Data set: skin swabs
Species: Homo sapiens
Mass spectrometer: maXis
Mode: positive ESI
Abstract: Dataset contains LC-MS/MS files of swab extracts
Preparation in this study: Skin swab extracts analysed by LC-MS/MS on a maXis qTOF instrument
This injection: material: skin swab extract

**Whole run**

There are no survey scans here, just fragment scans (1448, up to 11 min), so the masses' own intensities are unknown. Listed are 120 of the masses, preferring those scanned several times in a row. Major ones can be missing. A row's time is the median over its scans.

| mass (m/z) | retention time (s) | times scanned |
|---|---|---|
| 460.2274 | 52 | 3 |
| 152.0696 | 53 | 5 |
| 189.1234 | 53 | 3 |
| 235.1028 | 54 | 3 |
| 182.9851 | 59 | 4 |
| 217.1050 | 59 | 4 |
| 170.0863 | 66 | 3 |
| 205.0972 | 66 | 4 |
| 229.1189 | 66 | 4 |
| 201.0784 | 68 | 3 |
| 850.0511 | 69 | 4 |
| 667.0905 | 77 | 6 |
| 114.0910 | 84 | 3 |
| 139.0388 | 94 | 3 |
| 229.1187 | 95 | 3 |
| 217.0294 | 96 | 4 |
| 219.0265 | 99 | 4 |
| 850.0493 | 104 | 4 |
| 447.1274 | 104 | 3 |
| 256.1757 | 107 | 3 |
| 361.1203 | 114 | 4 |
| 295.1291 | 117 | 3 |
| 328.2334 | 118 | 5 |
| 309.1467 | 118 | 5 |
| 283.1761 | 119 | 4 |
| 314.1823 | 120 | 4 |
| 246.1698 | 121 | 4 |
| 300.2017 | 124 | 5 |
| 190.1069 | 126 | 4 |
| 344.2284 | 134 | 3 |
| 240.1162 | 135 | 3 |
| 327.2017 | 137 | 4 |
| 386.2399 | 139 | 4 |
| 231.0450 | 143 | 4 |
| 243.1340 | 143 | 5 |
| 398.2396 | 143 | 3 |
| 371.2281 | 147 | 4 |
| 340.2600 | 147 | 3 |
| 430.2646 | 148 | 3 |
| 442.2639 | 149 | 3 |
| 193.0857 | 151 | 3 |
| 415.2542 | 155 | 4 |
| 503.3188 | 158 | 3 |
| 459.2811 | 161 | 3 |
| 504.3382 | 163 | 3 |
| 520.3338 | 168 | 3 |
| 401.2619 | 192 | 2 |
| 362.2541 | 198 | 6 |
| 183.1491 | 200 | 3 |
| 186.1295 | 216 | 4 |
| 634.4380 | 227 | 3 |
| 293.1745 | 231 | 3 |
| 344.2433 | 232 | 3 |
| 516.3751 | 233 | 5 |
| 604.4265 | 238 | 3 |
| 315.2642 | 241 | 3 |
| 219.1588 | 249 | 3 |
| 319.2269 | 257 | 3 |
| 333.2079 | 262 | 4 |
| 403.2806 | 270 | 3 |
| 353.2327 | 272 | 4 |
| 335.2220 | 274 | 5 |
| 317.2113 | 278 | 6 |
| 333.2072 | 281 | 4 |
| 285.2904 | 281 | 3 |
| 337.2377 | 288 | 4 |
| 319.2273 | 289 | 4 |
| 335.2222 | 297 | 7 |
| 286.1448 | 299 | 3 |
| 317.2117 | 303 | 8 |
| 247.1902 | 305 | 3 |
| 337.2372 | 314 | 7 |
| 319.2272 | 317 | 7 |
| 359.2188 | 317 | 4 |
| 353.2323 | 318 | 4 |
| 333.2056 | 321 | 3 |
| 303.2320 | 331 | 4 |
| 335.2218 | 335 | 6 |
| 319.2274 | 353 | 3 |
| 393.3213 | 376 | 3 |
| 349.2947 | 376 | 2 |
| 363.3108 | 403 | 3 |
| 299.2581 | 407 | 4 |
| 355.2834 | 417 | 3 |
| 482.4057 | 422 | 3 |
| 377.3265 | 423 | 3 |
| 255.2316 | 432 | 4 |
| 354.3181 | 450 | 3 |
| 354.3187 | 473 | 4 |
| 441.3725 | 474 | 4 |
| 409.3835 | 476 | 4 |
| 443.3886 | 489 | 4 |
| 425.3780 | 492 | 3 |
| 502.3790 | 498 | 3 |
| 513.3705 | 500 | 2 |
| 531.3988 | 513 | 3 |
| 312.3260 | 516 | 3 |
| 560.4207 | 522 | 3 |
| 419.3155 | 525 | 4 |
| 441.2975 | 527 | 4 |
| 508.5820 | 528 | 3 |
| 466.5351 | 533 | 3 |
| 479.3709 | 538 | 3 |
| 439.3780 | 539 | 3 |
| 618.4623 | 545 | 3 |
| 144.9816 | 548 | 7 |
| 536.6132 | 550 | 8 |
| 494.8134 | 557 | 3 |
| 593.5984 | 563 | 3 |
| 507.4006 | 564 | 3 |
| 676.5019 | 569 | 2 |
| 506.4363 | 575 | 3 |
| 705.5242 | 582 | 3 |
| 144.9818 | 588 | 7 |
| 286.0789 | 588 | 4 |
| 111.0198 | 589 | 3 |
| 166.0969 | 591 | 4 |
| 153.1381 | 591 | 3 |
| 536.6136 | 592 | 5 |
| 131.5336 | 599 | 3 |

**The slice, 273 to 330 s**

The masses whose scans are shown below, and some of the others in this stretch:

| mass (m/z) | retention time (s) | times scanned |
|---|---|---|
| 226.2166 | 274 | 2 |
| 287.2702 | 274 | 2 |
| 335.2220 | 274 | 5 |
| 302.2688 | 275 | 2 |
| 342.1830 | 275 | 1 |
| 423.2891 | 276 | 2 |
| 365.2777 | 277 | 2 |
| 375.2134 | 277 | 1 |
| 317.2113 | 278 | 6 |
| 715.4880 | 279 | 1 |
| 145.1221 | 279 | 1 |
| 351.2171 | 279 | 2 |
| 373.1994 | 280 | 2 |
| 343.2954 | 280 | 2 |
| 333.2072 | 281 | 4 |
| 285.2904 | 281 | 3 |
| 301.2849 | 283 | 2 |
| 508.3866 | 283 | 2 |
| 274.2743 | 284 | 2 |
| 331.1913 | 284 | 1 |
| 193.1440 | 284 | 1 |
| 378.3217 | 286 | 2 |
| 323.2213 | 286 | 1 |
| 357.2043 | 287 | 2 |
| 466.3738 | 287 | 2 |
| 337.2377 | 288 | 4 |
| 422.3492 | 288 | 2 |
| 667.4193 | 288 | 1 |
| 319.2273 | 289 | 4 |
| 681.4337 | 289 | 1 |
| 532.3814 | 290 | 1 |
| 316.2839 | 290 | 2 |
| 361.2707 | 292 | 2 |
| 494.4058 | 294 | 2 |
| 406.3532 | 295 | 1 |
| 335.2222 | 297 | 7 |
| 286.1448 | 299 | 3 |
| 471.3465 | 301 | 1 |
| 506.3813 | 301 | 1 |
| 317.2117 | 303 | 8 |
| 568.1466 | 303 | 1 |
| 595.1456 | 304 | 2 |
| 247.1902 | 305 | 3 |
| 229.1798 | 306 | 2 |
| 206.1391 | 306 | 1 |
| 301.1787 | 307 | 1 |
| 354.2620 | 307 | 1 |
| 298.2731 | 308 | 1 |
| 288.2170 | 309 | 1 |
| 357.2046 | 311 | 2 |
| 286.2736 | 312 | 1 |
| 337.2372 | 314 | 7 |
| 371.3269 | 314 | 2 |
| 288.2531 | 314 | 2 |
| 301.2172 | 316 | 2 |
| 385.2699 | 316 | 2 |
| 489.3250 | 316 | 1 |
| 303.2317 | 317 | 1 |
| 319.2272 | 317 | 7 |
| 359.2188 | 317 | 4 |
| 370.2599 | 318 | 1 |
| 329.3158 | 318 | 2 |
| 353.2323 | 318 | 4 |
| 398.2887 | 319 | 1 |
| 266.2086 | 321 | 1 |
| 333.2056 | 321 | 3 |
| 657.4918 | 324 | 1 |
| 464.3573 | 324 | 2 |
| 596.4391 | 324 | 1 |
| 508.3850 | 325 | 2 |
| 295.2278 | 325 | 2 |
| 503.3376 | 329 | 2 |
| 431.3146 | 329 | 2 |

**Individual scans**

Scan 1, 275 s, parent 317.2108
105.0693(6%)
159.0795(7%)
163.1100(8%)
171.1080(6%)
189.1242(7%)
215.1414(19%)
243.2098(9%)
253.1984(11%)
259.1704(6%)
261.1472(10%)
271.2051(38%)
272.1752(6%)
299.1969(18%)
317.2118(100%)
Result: Ion formula C20H29O3+; adduct and structure open.
Annotated peaks:
317.2118 C20H29O3+ precursor
299.1969 C20H27O2+ loss of H2O
271.2051 C19H27O+ loss of CH2O2
261.1472 C16H21O3+ loss of C4H8
259.1704 C17H23O2+ loss of C3H6O
243.2098 C18H27+ loss of C2H2O3
215.1414 C15H19O+
163.1100 C11H15O+
159.0795 C11H11O+
105.0693 C8H9+

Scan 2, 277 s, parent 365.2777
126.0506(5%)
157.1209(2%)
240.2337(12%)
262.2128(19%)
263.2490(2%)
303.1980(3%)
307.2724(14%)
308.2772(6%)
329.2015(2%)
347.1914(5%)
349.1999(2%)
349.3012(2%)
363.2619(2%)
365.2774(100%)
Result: [M+Na]+ of C19H38N2O3: Lauramidopropyl betaine, CCCCCCCCCCCC(=O)NCCC[N+](C)(C)CC(=O)[O-], or an isomer much like it.
Annotated peaks:
365.2774 C19H38N2NaO3+ precursor
263.2490 C17H31N2+
262.2128 C15H29NNaO+
240.2337 C15H30NO+
157.1209 C9H17O2+
126.0506 C4H9NNaO2+

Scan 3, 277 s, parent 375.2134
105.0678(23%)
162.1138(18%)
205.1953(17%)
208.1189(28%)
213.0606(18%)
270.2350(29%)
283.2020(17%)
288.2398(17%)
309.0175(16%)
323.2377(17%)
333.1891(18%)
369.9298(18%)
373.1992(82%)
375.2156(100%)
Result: Ion formula C20H32NaO5+; adduct and structure open. Another ion of the same compound would help confirm this.

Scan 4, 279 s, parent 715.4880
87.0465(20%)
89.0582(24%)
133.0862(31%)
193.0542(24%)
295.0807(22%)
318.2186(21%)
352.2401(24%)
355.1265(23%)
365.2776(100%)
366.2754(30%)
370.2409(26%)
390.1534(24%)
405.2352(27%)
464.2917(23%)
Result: Low-mass fragments fit 89.0582 C4H9O2+. Formula: undetermined. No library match.

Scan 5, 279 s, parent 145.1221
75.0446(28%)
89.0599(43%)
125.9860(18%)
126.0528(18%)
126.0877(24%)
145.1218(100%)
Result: C8H17O2+; most likely C8H16O2 as [M+H]+. No structure assigned.
Annotated peaks:
145.1218 C8H17O2+ precursor
75.0446 C3H7O2+ loss of C5H10
Structure candidates for C8H16O2 [M+H]+, most likely first:
41% octanoate, CCCCCCCC(=O)O
8% Isobutyl isobutyrate, CC(C)COC(=O)C(C)C
6% pentyl propanoate, CCCCCOC(=O)CC
45% something else

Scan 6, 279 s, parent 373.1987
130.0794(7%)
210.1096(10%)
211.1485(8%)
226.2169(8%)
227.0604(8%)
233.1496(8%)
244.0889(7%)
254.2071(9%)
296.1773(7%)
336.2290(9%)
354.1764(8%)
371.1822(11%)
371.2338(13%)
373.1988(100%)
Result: Ion formula C20H30NaO5+; adduct and structure open. Another ion of the same compound would help confirm this.

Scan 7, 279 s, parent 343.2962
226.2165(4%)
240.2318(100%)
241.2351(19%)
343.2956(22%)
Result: Elutes with scan 2, and together they fit one molecule, C19H38N2O3, as [M+Na]+ there and [M+H]+ here. So this ion is probably C19H39N2O3+.
Annotated peaks:
343.2956 C19H39N2O3+ precursor
240.2318 C15H30NO+

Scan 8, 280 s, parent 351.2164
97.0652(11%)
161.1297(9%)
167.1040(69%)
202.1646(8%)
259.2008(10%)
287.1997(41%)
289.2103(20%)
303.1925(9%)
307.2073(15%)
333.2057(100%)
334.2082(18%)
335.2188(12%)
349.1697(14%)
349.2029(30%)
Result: C20H31O5+; most likely C20H30O5 as [M+H]+. No structure assigned.

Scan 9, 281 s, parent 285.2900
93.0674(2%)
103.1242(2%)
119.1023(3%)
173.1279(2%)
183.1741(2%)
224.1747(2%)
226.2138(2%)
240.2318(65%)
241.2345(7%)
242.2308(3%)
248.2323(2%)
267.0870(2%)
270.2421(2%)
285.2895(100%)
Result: Ion formula probably C17H37N2O+.
Annotated peaks:
285.2895 C17H37N2O+ precursor
240.2318 C15H30NO+ loss of C2H7N
Structure candidates for C17H36N2O [M+H]+, most likely first:
17% N-[2-(dimethylamino)ethyl]tridecanamide, CCCCCCCCCCCCC(=O)NCCN(C)C
9% N-[3-(Dimethylamino)propyl]dodecanamide, CCCCCCCCCCCC(=O)NCCCN(C)C
5% N-[3-(ethylamino)propyl]dodecanamide, CCCCCCCCCCCC(=O)NCCCNCC
69% something else

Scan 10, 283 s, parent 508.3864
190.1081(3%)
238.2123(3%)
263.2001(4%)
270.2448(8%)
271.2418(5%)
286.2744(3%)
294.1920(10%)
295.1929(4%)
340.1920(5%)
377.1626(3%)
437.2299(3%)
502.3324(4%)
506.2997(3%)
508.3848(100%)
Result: Formula: undetermined. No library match.

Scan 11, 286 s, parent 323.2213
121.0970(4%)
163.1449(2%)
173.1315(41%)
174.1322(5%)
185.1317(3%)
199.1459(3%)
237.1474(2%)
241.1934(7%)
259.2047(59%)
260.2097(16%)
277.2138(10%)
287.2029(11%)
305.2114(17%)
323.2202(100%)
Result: Ion formula probably C19H31O4+.
Annotated peaks:
323.2202 C19H31O4+ precursor
305.2114 C19H29O3+ loss of H2O
287.2029 C19H27O2+ loss of 2 H2O
277.2138 C18H29O2+ loss of CH2O2
259.2047 C18H27O+ loss of CH2O2 + H2O
241.1934 C18H25+
173.1315 C13H17+

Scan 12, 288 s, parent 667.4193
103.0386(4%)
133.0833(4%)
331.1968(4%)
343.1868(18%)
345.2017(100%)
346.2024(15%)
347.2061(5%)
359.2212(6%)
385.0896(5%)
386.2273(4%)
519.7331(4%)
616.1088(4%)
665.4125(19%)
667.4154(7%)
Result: Ion formula C38H60NaO8+; adduct and structure open. This scan alone may not settle the call.
Annotated peaks:
667.4154 C38H60NaO8+ precursor
385.0896 C18H18NaO8+

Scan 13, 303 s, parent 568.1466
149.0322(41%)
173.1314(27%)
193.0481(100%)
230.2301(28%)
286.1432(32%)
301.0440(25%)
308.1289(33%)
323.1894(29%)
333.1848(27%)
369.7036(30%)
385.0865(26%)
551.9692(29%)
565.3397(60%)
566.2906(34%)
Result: Ion formula probably C28H26NO12+. Another ion of the same compound would help confirm this.

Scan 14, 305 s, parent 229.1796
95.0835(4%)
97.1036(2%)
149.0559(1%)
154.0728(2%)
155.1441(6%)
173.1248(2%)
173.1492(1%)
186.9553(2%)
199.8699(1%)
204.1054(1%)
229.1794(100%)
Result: C13H25O3+; most likely C13H24O3 as [M+H]+. No structure assigned.

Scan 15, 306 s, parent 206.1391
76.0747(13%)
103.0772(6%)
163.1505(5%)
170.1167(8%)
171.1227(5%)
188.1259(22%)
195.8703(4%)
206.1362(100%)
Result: [M+H]+ of C9H19NO4; a weak lead is Dexpanthenol, CC(C)(CO)C(O)C(=O)NCCCO or something close to it.
Annotated peaks:
206.1362 C9H20NO4+ precursor
188.1259 C9H18NO3+ loss of H2O
170.1167 C9H16NO2+ loss of 2 H2O
76.0747 C3H10NO+
Structure candidates for C9H19NO4 [M+H]+, most likely first:
21% Dexpanthenol, CC(C)(CO)C(O)C(=O)NCCCO
4% CC(O)CNC(=O)C(O)C(C)(C)CO (in silico)
3% 4,4-dihydroxy-N-(3-hydroxypropyl)-3,3-dimethylbutanamide, CC(C)(CC(=O)NCCCO)C(O)O
3% 2,4-dihydroxy-N-(3-hydroxypropyl)-2,3-dimethylbutanamide, CC(CO)C(C)(O)C(=O)NCCCO
69% something else

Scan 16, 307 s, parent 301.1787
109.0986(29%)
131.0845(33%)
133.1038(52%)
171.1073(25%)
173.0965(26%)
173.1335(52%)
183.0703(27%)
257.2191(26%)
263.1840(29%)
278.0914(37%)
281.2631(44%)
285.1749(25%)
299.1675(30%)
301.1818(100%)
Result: Ion formula probably C19H25O3+. This scan alone may not settle the call. Much of the strong signal is not assigned to this ion.

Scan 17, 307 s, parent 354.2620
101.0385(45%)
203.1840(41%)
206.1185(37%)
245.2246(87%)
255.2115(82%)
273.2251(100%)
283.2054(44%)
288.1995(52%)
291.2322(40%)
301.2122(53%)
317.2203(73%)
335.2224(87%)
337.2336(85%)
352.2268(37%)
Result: Ion formula probably C20H36NO4+.

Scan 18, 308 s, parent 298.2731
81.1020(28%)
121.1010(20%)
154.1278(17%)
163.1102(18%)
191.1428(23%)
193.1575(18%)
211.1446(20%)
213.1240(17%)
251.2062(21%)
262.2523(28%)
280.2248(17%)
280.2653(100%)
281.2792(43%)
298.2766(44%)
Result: Ion formula C18H36NO2+; adduct and structure open. Much of the strong signal is not assigned to this ion.

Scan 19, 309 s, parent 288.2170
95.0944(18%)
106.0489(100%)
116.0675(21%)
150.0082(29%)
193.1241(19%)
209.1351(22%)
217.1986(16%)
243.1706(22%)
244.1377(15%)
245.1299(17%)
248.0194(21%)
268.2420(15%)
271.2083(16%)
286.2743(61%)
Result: Ion formula probably C15H30NO4+. This scan alone may not settle the call. Much of the strong signal is not assigned to this ion.

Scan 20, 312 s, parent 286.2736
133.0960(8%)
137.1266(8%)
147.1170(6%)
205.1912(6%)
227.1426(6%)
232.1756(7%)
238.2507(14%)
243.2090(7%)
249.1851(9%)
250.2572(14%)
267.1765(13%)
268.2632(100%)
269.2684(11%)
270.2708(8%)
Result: Ion formula C17H36NO2+; adduct and structure open. This scan alone may not settle the call.
Annotated peaks:
268.2632 C17H34NO+ loss of H2O
238.2507 C16H32N+ loss of CH4O2
147.1170 C11H15+
Structure candidates for C17H35NO2 [M+H]+, most likely first:
21% 2-[2-hydroxyethyl(tridec-1-enyl)amino]ethanol, CCCCCCCCCCCC=CN(CCO)CCO
79% something else

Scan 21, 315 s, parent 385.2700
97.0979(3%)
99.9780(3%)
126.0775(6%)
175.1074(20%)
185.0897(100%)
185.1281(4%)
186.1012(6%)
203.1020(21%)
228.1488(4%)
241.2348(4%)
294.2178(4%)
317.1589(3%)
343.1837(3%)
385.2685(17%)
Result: Ranked ion formulas (unconfirmed): C20H37N2O5+, score 0.16. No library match.

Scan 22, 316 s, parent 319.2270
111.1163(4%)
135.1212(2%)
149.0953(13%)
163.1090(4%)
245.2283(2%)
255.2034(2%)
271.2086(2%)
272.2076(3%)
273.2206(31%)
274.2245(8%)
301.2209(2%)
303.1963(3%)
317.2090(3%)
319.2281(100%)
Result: C20H31O3+; most likely C20H30O3 as [M+H]+. No structure assigned.
Annotated peaks:
319.2281 C20H31O3+ precursor
303.1963 C19H27O3+ loss of CH4
273.2206 C19H29O+ loss of CH2O2
245.2283 C18H29+ loss of C2H2O3
149.0953 C10H13O+
111.1163 C8H15+
Structure candidates for C20H30O3 [M+H]+, most likely first:
17% Isosteviol, CC12CCC3C(CCC4C(C)(C(=O)O)CCCC34C)(CC1=O)C2
4% Steviol, C=C1CC23CCC4C(C)(C(=O)O)CCCC4(C)C2CCC1(O)C3
4% CC1(C=CO)CCC2C(=CCC3C(C)(C(=O)O)CCCC23C)C1
75% something else

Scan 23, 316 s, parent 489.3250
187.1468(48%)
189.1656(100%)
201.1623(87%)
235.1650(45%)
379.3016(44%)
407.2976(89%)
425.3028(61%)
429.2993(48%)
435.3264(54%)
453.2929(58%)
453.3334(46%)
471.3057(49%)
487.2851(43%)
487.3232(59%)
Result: Ion formula probably C29H45O6+. This scan alone may not settle the call. Much of the strong signal is not assigned to this ion.

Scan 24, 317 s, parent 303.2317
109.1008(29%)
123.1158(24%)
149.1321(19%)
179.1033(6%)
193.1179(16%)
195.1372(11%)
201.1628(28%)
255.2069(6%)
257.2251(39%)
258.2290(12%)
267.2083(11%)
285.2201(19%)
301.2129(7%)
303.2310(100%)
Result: C20H31O2+; most likely C20H30O2 as [M+H]+. No structure assigned. Likely class: Prenol lipids.
Annotated peaks:
303.2310 C20H31O2+ precursor
285.2201 C20H29O+ loss of H2O
267.2083 C20H27+ loss of 2 H2O
257.2251 C19H29+ loss of CH2O2
201.1628 C15H21+
195.1372 C12H19O2+
149.1321 C11H17+
123.1158 C9H15+
109.1008 C8H13+

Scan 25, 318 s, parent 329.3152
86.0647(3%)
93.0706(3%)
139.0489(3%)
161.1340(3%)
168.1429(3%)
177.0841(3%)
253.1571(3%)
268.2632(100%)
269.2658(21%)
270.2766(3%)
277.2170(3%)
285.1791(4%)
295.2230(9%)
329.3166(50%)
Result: C19H41N2O2+; most likely C19H40N2O2 as [M+H]+. No structure assigned. This scan alone may not settle the call.
Annotated peaks:
329.3166 C19H41N2O2+ precursor
268.2632 C17H34NO+ loss of C2H7NO
Structure candidates for C19H40N2O2 [M+H]+, most likely first:
42% N,N-dimethyl-3-(tetradecanoylamino)propan-1-amine oxide, CCCCCCCCCCCCCC(=O)NCCC[N+](C)(C)[O-]
58% something else

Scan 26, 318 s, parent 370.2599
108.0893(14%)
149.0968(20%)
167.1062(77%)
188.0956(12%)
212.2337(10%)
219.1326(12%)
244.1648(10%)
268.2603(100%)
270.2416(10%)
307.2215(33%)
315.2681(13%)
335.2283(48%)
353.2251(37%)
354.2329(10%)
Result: Ion formula probably C20H36NO5+.
Annotated peaks:
270.2416 C16H32NO2+
268.2603 C17H34NO+
167.1062 C10H15O2+
149.0968 C10H13O+

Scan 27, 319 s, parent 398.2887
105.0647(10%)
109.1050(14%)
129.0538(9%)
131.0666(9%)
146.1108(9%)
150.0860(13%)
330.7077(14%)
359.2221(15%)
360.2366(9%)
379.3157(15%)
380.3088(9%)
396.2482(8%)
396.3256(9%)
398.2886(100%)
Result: Ion formula probably C20H41NNaO5+. Another ion of the same compound would help confirm this.

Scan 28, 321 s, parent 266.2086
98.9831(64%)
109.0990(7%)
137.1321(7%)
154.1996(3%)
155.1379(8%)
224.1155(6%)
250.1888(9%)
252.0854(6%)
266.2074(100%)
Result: Ion formula C14H29NNaO2+; adduct and structure open. Another ion of the same compound would help confirm this.

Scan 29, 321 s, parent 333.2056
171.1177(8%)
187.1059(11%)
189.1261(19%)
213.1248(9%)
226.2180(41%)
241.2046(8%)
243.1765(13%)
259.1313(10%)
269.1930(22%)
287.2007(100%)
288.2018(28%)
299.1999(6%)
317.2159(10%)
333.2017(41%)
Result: C20H29O4+; most likely C20H28O4 as [M+H]+. No structure assigned.
Annotated peaks:
333.2017 C20H29O4+ precursor
287.2007 C19H27O2+ loss of CH2O2
259.1313 C16H19O3+ loss of C4H10O
243.1765 C17H23O+ loss of C3H6O3
213.1248 C15H17O+
189.1261 C13H17O+
171.1177 C13H15+
Structure candidates for C20H28O4 [M+H]+, most likely first:
5% gibberellin A53 aldehyde, C=C1CC23CC1(O)CCC2C1(C)CCCC(C)(C(=O)O)C1C3C=O
5% CC1(C(=O)O)CCCC2(C)C1CCC1(C)C3=C(CCC12)C(=O)OC3
90% something else

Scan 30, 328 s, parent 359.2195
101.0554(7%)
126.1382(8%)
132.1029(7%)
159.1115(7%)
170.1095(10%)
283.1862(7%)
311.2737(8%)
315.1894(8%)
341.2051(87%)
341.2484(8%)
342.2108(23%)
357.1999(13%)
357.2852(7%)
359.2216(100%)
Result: C20H32NaO4+; most likely C20H32O4 as [M+Na]+. No structure assigned.
Annotated peaks:
359.2216 C20H32NaO4+ precursor
341.2051 C20H30NaO3+ loss of H2O
315.1894 C18H28NaO3+ loss of C2H4O
283.1862 C14H28NaO4+ loss of C6H4

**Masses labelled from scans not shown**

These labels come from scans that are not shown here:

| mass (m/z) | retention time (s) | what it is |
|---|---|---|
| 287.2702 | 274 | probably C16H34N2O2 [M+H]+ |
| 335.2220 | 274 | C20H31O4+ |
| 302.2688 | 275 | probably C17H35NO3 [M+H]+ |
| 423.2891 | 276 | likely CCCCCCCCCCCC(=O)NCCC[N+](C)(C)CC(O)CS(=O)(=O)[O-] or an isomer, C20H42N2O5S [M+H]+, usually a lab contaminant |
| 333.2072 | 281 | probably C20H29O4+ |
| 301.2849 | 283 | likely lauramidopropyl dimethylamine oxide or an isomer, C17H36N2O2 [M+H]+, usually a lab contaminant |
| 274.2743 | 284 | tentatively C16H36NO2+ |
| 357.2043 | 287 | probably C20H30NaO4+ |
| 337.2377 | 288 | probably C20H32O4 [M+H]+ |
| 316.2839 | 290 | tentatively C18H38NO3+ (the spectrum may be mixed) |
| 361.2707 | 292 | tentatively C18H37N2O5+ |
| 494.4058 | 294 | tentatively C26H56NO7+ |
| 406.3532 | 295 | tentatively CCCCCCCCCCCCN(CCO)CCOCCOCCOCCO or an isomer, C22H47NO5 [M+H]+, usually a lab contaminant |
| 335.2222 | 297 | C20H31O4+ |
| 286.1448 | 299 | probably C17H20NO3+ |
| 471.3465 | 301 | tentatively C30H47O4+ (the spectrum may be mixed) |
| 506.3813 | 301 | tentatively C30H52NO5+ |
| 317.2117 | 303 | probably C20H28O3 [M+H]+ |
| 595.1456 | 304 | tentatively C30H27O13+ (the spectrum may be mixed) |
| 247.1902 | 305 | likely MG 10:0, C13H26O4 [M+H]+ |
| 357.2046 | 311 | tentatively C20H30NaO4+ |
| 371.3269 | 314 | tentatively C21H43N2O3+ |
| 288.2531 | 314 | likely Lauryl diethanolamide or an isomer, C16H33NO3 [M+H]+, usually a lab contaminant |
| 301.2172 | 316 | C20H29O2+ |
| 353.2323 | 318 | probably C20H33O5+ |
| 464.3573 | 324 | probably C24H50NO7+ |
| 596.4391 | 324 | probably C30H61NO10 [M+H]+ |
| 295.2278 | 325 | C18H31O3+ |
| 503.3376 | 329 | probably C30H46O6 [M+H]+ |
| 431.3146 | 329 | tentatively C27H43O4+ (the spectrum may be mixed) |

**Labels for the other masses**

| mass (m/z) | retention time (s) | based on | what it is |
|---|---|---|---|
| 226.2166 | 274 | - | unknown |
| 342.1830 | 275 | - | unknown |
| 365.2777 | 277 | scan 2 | Lauramidopropyl betaine or an isomer, C19H38N2O3 [M+Na]+, usually a lab contaminant |
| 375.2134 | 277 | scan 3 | probably C20H32NaO5+ |
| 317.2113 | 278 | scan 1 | C20H29O3+ |
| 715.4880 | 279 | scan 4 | unknown |
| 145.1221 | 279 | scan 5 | probably C8H16O2 [M+H]+ |
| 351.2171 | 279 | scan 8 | probably C20H30O5 [M+H]+ |
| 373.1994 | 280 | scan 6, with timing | probably [M+Na]+ of the molecule that gives 351.2171 (C20H30O5) |
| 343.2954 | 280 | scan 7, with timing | probably [M+H]+ of the molecule that gives 365.2777 (Lauramidopropyl betaine or an isomer), usually a lab contaminant |
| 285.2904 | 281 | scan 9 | tentatively C17H37N2O+ |
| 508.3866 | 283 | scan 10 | unknown |
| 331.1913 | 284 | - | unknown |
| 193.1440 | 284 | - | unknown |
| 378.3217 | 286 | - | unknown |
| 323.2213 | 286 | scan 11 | tentatively C19H31O4+ |
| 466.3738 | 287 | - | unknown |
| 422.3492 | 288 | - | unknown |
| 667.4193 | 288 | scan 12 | probably C38H60NaO8+ |
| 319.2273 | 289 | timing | probably [M+H-H2O]+ of the molecule that gives 337.2377 (C20H32O4) |
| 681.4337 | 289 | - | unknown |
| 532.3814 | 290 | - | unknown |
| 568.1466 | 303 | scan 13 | tentatively C28H26NO12+ |
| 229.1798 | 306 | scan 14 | probably C13H24O3 [M+H]+ |
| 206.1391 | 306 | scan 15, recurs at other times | tentatively Dexpanthenol or an isomer, C9H19NO4 [M+H]+ (perhaps background, or a peak's tail) |
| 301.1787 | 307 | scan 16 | tentatively C19H25O3+ (the spectrum may be mixed) |
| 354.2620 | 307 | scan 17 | tentatively C20H36NO4+ |
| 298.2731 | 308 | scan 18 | probably C18H36NO2+ (the spectrum may be mixed) |
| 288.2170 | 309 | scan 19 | tentatively C15H30NO4+ (the spectrum may be mixed) |
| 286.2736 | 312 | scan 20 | probably C17H36NO2+ |
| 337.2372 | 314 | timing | probably [M+H]+ of the molecule that gives 359.2188 (C20H32O4) |
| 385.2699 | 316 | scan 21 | unknown |
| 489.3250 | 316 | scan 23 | tentatively C29H45O6+ (the spectrum may be mixed) |
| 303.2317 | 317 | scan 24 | probably C20H30O2 [M+H]+ |
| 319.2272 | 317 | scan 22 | probably C20H30O3 [M+H]+ |
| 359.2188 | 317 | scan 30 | probably C20H32O4 [M+Na]+ |
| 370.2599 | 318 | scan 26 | tentatively C20H36NO5+ |
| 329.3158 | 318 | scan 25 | probably C19H40N2O2 [M+H]+ |
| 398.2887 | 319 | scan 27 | tentatively C20H41NNaO5+ |
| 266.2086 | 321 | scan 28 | probably C14H29NNaO2+ |
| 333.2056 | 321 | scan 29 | probably C20H28O4 [M+H]+ |
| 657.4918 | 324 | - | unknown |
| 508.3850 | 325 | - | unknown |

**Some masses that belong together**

- At 277 s, 2 masses probably come from one molecule, Lauramidopropyl betaine or an isomer (C19H38N2O3), usually a lab contaminant: 365.2777 [M+Na]+ and 343.2954 [M+H]+.
- At 279 s, 2 masses probably come from one molecule, C20H30O5: 351.2171 [M+H]+ and 373.1994 [M+Na]+.
- At 288 s, 2 masses probably come from one molecule, C20H32O4: 337.2377 [M+H]+ and 319.2273 [M+H-H2O]+.
- At 317 s, 2 masses probably come from one molecule, C20H32O4: 359.2188 [M+Na]+ and 337.2372 [M+H]+.